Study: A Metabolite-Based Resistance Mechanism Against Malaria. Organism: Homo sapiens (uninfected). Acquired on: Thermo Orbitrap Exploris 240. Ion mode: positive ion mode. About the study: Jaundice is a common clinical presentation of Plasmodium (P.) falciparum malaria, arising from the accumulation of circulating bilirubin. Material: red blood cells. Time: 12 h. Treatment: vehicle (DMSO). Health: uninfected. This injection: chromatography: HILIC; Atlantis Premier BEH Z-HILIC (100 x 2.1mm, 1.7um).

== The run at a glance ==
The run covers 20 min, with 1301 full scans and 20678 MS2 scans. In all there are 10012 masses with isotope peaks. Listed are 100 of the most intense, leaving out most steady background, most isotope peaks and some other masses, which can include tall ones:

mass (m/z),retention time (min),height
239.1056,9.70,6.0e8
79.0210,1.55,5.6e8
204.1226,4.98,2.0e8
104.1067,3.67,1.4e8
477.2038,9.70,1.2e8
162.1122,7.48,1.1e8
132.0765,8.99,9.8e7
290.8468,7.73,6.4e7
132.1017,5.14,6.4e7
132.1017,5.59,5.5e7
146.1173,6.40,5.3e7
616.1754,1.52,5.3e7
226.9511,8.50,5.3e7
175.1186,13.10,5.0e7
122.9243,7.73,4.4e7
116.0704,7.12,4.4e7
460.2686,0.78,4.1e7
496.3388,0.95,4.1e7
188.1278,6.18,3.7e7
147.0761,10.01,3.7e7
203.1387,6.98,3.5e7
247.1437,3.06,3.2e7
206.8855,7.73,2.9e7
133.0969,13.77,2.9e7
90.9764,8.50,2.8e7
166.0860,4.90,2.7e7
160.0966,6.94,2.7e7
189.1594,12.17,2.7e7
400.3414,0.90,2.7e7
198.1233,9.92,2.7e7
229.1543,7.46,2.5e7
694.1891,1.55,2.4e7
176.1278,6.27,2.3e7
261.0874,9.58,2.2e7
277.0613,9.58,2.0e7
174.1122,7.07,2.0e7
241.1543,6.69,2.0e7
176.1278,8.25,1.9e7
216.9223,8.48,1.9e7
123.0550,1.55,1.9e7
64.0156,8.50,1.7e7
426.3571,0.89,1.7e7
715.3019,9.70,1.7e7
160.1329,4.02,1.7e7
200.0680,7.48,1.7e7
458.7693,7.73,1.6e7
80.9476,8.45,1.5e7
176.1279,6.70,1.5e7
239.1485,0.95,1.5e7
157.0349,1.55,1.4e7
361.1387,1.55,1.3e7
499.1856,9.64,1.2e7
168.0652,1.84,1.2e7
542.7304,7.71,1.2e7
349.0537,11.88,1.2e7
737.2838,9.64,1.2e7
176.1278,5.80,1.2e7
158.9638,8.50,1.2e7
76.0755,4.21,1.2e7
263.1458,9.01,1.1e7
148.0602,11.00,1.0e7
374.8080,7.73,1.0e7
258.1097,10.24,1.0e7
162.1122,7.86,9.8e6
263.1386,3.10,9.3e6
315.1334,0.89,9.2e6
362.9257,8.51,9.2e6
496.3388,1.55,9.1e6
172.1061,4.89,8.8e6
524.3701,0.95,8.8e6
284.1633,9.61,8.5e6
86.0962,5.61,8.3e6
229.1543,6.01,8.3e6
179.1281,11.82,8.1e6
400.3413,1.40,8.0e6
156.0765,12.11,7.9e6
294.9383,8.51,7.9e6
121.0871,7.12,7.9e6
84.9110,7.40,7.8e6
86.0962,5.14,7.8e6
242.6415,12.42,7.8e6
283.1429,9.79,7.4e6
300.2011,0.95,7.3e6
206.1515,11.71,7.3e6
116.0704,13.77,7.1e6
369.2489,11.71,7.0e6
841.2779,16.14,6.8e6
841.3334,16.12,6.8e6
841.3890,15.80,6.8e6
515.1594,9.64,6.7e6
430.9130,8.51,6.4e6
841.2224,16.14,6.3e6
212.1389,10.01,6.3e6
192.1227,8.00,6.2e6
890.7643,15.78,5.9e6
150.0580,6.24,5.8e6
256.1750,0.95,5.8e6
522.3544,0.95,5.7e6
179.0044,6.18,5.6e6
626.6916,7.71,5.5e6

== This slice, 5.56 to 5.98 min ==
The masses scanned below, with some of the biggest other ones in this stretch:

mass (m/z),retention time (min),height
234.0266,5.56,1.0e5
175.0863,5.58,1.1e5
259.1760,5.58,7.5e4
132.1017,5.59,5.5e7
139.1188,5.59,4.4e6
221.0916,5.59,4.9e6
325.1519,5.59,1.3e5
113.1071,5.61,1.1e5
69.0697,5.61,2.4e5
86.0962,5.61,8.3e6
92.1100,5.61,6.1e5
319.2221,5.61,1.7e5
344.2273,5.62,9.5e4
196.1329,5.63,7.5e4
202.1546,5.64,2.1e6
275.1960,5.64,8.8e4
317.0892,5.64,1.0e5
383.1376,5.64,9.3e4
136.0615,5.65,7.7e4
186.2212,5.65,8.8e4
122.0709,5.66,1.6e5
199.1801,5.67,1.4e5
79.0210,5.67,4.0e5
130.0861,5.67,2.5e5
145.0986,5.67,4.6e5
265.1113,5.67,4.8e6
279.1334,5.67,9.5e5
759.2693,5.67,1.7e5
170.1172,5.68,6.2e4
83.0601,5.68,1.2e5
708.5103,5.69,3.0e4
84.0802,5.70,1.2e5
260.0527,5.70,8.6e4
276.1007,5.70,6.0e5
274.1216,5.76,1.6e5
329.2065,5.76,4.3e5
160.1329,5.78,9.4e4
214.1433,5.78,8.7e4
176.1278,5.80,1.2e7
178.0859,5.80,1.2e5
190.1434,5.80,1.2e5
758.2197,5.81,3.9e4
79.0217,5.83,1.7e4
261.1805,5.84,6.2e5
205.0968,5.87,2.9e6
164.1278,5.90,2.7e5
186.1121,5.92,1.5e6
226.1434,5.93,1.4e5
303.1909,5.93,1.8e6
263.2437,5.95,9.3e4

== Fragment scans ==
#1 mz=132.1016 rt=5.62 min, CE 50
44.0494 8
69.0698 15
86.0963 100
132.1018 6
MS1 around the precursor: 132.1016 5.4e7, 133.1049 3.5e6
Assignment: [M+H]+ of C6H13NO2; probably Leucine, CC(C)CC(N)C(=O)O or a near isomer. Confidence 0.82. Class: Carboxylic acids and derivatives.
Peak formulas, by exact mass: 132.1018 = C6H14NO2+ precursor; 86.0963 = C5H12N+ (loss of CH2O2); 69.0698 = C5H9+ (loss of CH5NO2); 44.0494 = C2H6N+ (loss of C4H8O2)

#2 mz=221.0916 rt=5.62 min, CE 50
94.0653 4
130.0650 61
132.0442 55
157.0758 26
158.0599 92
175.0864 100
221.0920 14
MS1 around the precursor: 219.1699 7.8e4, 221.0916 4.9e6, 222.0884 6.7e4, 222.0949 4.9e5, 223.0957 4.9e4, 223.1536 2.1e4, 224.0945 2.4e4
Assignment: Tentatively Oxindolylalanine, NC(CC1C(=O)Nc2ccccc21)C(=O)O (C11H12N2O3, [M+H]+). Confidence 0.64. Class: Indoles and derivatives.
Possible structures for C11H12N2O3 [M+H]+ (probability): Oxindolylalanine, NC(CC1C(=O)Nc2ccccc21)C(=O)O: 64%; O=C(O)C1CC2c3ccccc3NOC2N1: 4%; 2-(3-amino-2-oxo-3,4-dihydro-1H-quinolin-4-yl)acetic acid, NC1C(=O)Nc2ccccc2C1CC(=O)O: 4%; O=C(O)C1CC2(O)c3ccccc3NC2N1: 3%; something else: 25%
Peak formulas, by exact mass: 221.0920 = C11H13N2O3+ precursor; 175.0864 = C10H11N2O+ (loss of CH2O2); 158.0599 = C10H8NO+ (loss of CH5NO2); 157.0758 = C10H9N2+ (loss of CH2O2 + H2O); 132.0442 = C8H6NO+ (loss of C3H7NO2); 130.0650 = C9H8N+ (loss of C2H5NO3)

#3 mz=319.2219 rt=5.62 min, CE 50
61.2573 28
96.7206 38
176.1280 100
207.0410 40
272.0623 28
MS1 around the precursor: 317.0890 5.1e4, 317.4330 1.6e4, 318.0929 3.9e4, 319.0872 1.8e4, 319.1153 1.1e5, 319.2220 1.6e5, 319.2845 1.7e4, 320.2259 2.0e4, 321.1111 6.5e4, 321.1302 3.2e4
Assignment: Best ion formula, uncertain: C15H31N2O5+. Some main peaks are unassigned, so the spectrum may be mixed.

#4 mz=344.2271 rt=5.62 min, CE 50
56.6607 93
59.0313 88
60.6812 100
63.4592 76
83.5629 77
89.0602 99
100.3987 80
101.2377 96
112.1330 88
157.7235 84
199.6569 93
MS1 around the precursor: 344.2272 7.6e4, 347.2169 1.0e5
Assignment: Best ion formula, uncertain: C14H34NO8+. Some main peaks are unassigned, so the spectrum may be mixed.

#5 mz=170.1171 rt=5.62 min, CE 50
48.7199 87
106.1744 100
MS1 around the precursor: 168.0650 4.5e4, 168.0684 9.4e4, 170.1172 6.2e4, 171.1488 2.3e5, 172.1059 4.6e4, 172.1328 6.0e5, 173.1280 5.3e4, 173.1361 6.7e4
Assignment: Ion formula C9H16NO2+; adduct and structure open. This scan alone may not settle the call. Some main peaks are unassigned, so the spectrum may be mixed.

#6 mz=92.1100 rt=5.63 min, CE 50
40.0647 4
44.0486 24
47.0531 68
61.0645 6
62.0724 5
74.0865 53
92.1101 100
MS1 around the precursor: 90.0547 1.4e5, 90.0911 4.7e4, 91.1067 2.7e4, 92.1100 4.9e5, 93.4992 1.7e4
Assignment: Precursor loses C2H7N to 47.0531.

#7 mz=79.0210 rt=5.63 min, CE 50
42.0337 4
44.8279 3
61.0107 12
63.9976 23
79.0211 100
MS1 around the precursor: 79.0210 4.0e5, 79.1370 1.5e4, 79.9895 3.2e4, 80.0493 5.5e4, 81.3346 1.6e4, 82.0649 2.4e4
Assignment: [M+H]+ of C2H6OS, probably Dimethyl sulfoxide, C[S+](C)[O-]. Confidence 0.89.
Possible structures for C2H6OS [M+H]+ (probability): Dimethyl sulfoxide, C[S+](C)[O-]: 89%; something else: 11%
Peak formulas, by exact mass: 79.0211 = C2H7OS+ precursor; 61.0107 = C2H5S+ (loss of H2O)

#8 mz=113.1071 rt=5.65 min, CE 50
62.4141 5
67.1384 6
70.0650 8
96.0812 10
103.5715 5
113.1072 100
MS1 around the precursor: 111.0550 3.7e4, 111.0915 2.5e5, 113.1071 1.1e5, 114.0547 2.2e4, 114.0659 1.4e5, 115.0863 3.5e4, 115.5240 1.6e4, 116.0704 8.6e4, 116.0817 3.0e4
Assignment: Ion formula C6H13N2+; adduct and structure open. Confidence 1.00.
Possible structures for C6H12N2 [M+H]+ (probability): 2,4,5-trimethyl-2,3-dihydro-1H-imidazole, CC1=C(C)NC(C)N1: 6%; 5,6-dimethyl-1,2,3,6-tetrahydropyrazine, CC1=NCCNC1C: 6%; 1,2,3,6,7,8-hexahydro-1,4-diazocine, C1=NCCNCCC1: 6%; 1-[(2R)-pyrrolidin-2-yl]ethanimine, CC(=N)C1CCCN1: 3%; something else: 79%
Peak formulas, by exact mass: 113.1072 = C6H13N2+ precursor; 96.0812 = C6H10N+ (loss of NH3); 70.0650 = C4H8N+ (loss of C2H5N)

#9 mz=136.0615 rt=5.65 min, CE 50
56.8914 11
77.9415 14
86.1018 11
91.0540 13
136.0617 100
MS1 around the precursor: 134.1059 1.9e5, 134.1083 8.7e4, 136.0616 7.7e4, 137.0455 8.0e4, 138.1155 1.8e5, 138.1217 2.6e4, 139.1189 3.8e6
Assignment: Best ion formula, uncertain: C5H6N5+.

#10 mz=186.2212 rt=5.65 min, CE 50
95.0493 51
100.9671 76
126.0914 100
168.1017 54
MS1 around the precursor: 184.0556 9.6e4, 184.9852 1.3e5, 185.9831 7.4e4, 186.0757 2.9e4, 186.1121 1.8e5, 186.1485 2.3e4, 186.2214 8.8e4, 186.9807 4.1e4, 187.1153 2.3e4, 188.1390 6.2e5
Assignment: Best ion formula, uncertain: C12H28N+. The spectrum may be mixed.

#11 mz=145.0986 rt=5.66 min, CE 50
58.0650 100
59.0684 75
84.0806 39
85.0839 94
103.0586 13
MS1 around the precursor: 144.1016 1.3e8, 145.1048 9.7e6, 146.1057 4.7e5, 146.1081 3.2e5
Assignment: Small ions: 84.0806 C5H10N+, 58.0650 C3H8N+. The spectrum may be mixed.

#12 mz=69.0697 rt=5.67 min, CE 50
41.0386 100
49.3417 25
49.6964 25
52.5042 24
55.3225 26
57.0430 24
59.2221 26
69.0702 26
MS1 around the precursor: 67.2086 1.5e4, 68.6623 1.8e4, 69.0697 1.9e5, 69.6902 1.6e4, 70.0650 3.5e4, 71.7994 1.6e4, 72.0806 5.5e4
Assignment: Comes out with scan 1, whose fragments include this mass, so it may be a piece formed before the scan. Without that clue: Ion formula C5H9+; adduct and structure open. This scan alone may not settle the call.

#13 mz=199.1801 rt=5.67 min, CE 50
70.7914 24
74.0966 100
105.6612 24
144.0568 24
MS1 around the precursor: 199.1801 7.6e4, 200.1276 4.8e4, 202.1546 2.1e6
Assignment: Likely formula C11H22N2O ([M+H]+, ion C11H23N2O+). Confidence 0.89. Class: Organic carbonic acids and derivatives. This scan alone may not settle the call.
Possible structures for C11H22N2O [M+H]+ (probability): 3-cyclohexyl-1,1-diethylurea, CCN(CC)C(=O)NC1CCCCC1: 18%; something else: 82%
Peak formulas, by exact mass: 74.0966 = C4H12N+ (loss of C7H11NO)

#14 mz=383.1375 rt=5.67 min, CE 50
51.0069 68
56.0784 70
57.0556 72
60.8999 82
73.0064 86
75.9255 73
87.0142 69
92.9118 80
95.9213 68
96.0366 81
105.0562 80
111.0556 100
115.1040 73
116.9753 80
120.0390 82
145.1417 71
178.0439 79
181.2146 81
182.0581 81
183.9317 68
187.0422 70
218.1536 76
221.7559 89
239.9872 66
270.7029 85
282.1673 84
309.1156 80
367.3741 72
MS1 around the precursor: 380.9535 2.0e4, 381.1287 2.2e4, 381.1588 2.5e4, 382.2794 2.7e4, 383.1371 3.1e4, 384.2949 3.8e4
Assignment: Best ion formula, uncertain: C16H23N4O5S+. This scan alone may not settle the call. Some main peaks are unassigned, so the spectrum may be mixed.

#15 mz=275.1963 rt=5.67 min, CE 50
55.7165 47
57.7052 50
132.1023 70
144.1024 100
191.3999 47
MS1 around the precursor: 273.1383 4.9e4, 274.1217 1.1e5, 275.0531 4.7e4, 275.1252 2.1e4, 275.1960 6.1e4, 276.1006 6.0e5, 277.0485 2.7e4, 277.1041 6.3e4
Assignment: Best ion formula, uncertain: C13H27N2O4+. Confidence 0.55. The spectrum may be mixed.
Peak formulas, by exact mass: 144.1024 = C7H14NO2+ (loss of C6H13NO2); 132.1023 = C6H14NO2+ (loss of C7H13NO2)

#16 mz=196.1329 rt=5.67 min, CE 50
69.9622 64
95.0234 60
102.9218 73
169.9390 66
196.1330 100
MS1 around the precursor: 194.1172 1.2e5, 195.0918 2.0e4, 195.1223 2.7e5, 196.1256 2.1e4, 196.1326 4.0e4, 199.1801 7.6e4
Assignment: Best ion formula, uncertain: C11H18NO2+. Some main peaks are unassigned, so the spectrum may be mixed.

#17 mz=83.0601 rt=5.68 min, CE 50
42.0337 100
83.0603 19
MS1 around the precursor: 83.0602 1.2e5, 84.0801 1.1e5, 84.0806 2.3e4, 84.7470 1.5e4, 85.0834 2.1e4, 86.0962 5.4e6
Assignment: Ion formula C4H7N2+; adduct and structure open. This scan alone may not settle the call. Confidence 0.98.
Peak formulas, by exact mass: 83.0603 = C4H7N2+ precursor; 42.0337 = C2H4N+ (loss of C2H3N)

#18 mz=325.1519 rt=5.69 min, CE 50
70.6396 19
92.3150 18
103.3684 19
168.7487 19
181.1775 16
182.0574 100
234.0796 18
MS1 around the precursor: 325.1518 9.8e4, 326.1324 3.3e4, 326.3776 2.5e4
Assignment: Best ion formula, uncertain: C14H26KN2O4+. This ion alone may not settle the call. Some main peaks are unassigned, so the spectrum may be mixed.

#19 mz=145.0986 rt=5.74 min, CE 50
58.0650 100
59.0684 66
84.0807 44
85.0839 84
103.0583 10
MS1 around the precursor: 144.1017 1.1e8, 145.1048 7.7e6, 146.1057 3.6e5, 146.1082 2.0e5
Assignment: Small ions: 84.0807 C5H10N+, 58.0650 C3H8N+. The spectrum may be mixed.

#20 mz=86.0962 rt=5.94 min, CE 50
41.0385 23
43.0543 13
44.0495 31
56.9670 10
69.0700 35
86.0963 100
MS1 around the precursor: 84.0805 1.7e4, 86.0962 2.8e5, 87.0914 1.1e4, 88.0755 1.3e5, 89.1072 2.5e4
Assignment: This mass peaks at the same time as that of scan 1, which has this ion among its fragments, so it may be a piece broken off in the ion source. From this scan alone: Ion formula C5H12N+; adduct and structure open. Possibly formed in the source. Confidence 1.00.
Peak formulas, by exact mass: 86.0963 = C5H12N+ precursor; 69.0700 = C5H9+ (loss of NH3); 44.0495 = C2H6N+ (loss of C3H6); 43.0543 = C3H7+ (loss of C2H5N); 41.0385 = C3H5+ (loss of C2H7N)

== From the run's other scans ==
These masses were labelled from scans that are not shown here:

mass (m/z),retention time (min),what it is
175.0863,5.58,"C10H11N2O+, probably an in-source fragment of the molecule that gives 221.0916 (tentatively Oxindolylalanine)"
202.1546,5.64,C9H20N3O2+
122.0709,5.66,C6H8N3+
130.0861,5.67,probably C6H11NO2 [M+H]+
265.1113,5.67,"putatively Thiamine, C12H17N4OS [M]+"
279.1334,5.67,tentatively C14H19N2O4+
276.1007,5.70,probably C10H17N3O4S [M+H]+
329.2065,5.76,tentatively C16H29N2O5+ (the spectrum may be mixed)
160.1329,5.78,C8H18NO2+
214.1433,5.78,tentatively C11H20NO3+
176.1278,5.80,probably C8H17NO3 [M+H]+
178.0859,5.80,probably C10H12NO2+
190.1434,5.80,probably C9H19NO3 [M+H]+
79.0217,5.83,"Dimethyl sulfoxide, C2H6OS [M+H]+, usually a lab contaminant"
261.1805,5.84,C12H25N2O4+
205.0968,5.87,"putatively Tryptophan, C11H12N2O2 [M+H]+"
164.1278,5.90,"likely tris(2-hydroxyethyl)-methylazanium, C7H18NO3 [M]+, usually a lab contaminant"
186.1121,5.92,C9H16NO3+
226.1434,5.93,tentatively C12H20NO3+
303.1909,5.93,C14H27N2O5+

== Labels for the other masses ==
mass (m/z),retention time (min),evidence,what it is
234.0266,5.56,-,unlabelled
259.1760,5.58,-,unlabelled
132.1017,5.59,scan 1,"likely Leucine or an isomer, C6H13NO2 [M+H]+"
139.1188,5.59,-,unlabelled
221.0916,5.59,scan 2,"tentatively Oxindolylalanine, C11H12N2O3 [M+H]+"
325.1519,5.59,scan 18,tentatively C14H26KN2O4+ (the spectrum may be mixed)
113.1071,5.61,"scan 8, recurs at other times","C6H13N2+ (perhaps background, or a peak's tail)"
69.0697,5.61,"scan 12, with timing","C5H9+, probably an in-source fragment of the molecule that gives 132.1017 (likely Leucine or an isomer)"
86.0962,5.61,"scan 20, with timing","C5H12N+, probably an in-source fragment of the molecule that gives 132.1017 (likely Leucine or an isomer)"
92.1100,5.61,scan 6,unlabelled
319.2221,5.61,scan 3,tentatively C15H31N2O5+ (the spectrum may be mixed)
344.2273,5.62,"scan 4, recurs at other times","tentatively C14H34NO8+ (the spectrum may be mixed) (perhaps background, or a peak's tail)"
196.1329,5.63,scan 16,tentatively C11H18NO2+ (the spectrum may be mixed)
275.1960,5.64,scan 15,tentatively C13H27N2O4+ (the spectrum may be mixed)
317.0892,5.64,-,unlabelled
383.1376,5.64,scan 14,tentatively C16H23N4O5S+ (the spectrum may be mixed)
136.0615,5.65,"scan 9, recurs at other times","tentatively C5H6N5+ (perhaps background, or a peak's tail)"
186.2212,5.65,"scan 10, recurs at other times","tentatively C12H28N+ (the spectrum may be mixed) (perhaps background, or a peak's tail)"
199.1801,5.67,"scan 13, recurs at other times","probably C11H22N2O [M+H]+ (perhaps background, or a peak's tail)"
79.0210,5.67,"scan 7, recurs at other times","likely Dimethyl sulfoxide, C2H6OS [M+H]+, usually a lab contaminant (perhaps background, or a peak's tail)"
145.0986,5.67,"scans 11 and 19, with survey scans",probably an isotope peak of 144.1016
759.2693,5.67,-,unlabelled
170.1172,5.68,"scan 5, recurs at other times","probably C9H16NO2+ (the spectrum may be mixed) (perhaps background, or a peak's tail)"
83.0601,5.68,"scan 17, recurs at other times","probably C4H7N2+ (perhaps background, or a peak's tail)"
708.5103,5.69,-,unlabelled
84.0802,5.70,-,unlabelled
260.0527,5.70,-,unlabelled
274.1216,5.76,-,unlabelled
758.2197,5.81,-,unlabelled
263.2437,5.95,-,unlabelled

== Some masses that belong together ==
- At 5.59 min, 3 masses probably come from one molecule, likely Leucine or an isomer (C6H13NO2): 132.1017 [M+H]+, 69.0697 fragment and 86.0962 fragment.
- At 5.59 min, 2 masses probably come from one molecule, tentatively Oxindolylalanine (C11H12N2O3): 221.0916 [M+H]+ and 175.0863 fragment.